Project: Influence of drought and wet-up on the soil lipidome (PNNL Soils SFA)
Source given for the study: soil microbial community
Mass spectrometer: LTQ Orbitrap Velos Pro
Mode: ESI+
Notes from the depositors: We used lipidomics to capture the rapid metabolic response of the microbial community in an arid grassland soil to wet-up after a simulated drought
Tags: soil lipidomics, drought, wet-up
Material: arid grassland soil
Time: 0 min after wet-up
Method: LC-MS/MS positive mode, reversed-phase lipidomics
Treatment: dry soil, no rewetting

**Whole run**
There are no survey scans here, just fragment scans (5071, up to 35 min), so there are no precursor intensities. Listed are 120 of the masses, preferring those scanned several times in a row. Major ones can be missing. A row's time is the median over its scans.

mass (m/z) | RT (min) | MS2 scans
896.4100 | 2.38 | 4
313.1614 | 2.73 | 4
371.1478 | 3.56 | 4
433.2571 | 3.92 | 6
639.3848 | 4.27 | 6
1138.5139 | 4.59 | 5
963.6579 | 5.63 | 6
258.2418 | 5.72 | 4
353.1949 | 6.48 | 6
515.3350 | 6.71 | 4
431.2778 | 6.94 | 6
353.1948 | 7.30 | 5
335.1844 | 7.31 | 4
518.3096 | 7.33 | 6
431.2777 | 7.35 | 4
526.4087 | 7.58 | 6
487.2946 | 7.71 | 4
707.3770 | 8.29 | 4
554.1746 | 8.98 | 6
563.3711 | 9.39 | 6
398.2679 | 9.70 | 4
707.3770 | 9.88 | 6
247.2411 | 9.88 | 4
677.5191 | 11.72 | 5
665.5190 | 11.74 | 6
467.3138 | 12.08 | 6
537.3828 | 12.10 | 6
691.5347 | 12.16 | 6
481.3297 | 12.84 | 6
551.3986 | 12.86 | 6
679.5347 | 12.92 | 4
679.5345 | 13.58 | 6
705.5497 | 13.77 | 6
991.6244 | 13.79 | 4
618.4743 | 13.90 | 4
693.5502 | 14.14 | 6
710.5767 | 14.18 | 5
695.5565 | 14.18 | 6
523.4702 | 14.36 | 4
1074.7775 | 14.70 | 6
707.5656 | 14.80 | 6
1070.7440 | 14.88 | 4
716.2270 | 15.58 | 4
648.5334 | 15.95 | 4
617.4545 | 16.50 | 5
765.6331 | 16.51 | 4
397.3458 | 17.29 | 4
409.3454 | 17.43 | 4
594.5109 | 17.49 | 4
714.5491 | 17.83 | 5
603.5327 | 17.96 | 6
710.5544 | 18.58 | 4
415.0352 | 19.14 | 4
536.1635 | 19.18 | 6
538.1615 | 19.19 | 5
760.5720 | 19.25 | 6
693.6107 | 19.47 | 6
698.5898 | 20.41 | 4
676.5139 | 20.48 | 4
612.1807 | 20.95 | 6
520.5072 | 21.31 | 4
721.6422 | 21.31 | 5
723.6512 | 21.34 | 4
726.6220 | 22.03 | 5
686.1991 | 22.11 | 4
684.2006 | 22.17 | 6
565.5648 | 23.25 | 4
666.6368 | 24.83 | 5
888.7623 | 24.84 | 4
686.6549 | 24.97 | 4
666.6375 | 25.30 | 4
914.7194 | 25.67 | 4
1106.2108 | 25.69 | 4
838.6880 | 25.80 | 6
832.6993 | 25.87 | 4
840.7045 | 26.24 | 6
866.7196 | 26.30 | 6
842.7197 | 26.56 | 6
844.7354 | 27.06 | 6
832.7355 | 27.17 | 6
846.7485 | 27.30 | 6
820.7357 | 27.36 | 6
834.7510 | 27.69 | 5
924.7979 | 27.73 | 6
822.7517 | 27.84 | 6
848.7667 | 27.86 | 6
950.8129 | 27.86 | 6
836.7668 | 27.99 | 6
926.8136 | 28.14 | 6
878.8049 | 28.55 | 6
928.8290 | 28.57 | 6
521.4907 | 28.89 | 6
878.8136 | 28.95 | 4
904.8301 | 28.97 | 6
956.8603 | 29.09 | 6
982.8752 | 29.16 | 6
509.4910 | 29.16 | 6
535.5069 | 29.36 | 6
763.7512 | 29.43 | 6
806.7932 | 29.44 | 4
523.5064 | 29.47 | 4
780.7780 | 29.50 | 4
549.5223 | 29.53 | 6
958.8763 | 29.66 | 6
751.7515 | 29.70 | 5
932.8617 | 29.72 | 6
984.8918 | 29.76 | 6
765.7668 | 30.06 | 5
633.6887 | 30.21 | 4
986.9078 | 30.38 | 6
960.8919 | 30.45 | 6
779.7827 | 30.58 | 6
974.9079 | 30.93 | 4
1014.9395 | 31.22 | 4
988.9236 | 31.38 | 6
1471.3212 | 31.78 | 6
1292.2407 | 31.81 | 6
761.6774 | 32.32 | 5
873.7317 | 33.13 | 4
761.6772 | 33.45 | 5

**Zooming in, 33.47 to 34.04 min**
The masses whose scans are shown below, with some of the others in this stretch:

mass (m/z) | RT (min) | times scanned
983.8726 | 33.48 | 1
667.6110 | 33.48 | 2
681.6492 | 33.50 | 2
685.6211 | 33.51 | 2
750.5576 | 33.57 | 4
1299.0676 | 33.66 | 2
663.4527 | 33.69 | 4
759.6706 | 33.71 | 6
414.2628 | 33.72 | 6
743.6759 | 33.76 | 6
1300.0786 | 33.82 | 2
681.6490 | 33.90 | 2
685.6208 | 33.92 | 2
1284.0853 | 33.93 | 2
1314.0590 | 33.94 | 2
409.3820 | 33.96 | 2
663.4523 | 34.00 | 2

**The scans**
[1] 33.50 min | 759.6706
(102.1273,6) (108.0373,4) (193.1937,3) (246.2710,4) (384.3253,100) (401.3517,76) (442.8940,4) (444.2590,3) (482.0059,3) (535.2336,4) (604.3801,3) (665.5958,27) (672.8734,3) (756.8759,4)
Fragments with one fitting formula: 102.1273 C6H16N+. Tentative formulas, best first: C44H92N2O5P+ 0.26; C51H87N2O2+ 0.14. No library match.

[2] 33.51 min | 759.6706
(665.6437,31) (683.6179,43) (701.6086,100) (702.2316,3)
Tentative formulas, best first: C44H92N2O5P+ 0.10. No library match.

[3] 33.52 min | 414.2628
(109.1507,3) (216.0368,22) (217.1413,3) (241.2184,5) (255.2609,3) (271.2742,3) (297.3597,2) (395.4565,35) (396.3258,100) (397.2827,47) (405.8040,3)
Composition C25H36NO4+; not identified further. This scan alone may not settle the call. Much of the strong signal is not assigned to this ion.

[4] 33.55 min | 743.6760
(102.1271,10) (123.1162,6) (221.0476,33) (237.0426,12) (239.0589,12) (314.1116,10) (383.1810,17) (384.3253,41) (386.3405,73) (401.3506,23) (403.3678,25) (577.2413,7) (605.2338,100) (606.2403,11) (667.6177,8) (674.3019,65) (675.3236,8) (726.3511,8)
Ion formula probably C49H88N2NaO+. This scan alone may not settle the call.

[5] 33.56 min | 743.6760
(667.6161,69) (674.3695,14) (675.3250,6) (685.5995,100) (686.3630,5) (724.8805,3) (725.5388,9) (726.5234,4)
Ion formula probably C49H88N2NaO+. This scan alone may not settle the call.
Peaks: 685.5995 C45H78N2NaO+ (loss of C4H10)

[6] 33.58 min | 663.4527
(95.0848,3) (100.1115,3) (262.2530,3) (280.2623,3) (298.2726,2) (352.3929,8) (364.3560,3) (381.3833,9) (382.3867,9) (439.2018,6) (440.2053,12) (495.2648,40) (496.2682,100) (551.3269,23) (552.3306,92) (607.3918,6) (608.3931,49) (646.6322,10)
Composition C42H64O4P+; not identified further. Much of the strong signal is not assigned to this ion.

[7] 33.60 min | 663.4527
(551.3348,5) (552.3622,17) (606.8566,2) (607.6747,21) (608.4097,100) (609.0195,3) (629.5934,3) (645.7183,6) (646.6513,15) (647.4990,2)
[M+H]+ of C42H63O4P, probably Tris(2,4-di-tert-butylphenyl)phosphate, CC(C)(C)c1ccc(OP(=O)(Oc2ccc(C(C)(C)C)cc2C(C)(C)C)Oc2ccc(C(C)(C)C)cc2C(C)(C)C)c(C(C)(C)C)c1. This scan alone may not settle the call.
Structure candidates for C42H63O4P [M+H]+, most likely first: 0.77 Tris(2,4-di-tert-butylphenyl)phosphate, CC(C)(C)c1ccc(OP(=O)(Oc2ccc(C(C)(C)C)cc2C(C)(C)C)Oc2ccc(C(C)(C)C)cc2C(C)(C)C)c(C(C)(C)C)c1; 0.23 other

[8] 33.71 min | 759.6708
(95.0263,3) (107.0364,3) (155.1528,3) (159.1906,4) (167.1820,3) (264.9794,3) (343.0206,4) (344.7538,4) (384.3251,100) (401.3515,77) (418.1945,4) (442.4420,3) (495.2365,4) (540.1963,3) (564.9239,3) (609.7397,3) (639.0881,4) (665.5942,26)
Tentative formulas, best first: C44H92N2O5P+ 0.20. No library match.

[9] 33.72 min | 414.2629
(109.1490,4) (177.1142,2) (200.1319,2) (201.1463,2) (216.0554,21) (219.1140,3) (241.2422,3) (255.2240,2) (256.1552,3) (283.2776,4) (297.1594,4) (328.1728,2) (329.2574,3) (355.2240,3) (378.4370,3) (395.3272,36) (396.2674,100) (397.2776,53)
Composition C25H36NO4+; not identified further. This scan alone may not settle the call. Much of the strong signal is not assigned to this ion.

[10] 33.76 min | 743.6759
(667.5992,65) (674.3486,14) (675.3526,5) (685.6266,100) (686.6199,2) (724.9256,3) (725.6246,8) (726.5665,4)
Tentative formulas, best first: C44H92N2O4P+ 0.08. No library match.

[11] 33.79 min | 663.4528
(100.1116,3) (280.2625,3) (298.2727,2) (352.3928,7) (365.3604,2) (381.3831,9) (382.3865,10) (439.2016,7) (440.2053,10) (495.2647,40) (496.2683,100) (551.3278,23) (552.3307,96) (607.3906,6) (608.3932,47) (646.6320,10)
Composition C42H64O4P+; not identified further. Much of the strong signal is not assigned to this ion.

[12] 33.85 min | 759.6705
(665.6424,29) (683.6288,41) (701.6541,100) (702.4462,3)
Tentative formulas, best first: C44H92N2O5P+ 0.14. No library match.

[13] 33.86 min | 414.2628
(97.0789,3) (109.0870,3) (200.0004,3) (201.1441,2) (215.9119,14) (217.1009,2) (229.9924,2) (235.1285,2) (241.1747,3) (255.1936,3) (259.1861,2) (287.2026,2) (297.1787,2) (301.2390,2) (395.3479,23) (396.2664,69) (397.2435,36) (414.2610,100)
Composition C25H36NO4+; not identified further. This scan alone may not settle the call. Much of the strong signal is not assigned to this ion.

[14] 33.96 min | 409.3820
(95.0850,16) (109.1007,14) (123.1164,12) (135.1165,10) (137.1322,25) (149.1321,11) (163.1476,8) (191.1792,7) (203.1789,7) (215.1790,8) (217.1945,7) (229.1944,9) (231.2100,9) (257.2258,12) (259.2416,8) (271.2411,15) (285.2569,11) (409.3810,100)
Composition C30H49+; not identified further.
Peaks: 409.3810 precursor; 285.2569 C21H33+; 271.2411 C20H31+; 259.2416 C19H31+; 257.2258 C19H29+; 231.2100 C17H27+; 229.1944 C17H25+; 217.1945 C16H25+; 215.1790 C16H23+; 203.1789 C15H23+; 191.1792 C14H23+; 163.1476 C12H19+; 149.1321 C11H17+; 137.1322 C10H17+; 135.1165 C10H15+; 123.1164 C9H15+; 109.1007 C8H13+; 95.0850 C7H11+

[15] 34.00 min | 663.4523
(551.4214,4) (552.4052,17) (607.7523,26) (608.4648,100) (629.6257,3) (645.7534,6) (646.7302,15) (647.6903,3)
Composition C42H64O4P+; not identified further. This scan alone may not settle the call. Much of the strong signal is not assigned to this ion.

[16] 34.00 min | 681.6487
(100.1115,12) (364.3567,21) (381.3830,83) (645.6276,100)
[M+H]+ of C42H84N2O4; a weak lead is CCCCCCC(O)CCCCCCCCCCC(=O)NCCCCCCNC(=O)CCCCCCCCCCC(O)CCCCCC or something close to it.
Peaks: 645.6276 C42H81N2O2+ (loss of 2 H2O); 381.3830 C24H49N2O+; 364.3567 C24H46NO+; 100.1115 C6H14N+

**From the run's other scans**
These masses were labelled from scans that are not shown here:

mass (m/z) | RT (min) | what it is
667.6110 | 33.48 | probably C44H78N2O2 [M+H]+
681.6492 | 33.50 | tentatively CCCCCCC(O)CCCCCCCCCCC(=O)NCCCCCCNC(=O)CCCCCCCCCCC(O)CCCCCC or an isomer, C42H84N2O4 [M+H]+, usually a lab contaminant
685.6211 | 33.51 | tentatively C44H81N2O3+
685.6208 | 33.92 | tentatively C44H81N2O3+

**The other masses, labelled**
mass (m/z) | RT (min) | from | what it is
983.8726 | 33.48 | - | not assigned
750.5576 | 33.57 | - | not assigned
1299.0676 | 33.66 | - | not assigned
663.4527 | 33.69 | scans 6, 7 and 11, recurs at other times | likely Tris(2,4-di-tert-butylphenyl)phosphate, C42H63O4P [M+H]+, usually a lab contaminant (perhaps background, or a peak's tail)
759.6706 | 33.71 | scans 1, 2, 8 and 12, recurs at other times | not assigned (perhaps background, or a peak's tail)
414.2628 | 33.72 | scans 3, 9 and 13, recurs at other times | probably C25H36NO4+ (the spectrum may be mixed) (perhaps background, or a peak's tail)
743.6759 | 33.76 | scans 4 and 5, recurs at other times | tentatively C49H88N2NaO+ (perhaps background, or a peak's tail)
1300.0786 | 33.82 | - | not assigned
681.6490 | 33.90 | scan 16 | tentatively CCCCCCC(O)CCCCCCCCCCC(=O)NCCCCCCNC(=O)CCCCCCCCCCC(O)CCCCCC or an isomer, C42H84N2O4 [M+H]+, usually a lab contaminant
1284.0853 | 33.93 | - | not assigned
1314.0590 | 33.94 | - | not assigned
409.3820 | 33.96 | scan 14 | C30H49+
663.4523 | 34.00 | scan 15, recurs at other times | probably C42H64O4P+ (the spectrum may be mixed) (perhaps background, or a peak's tail)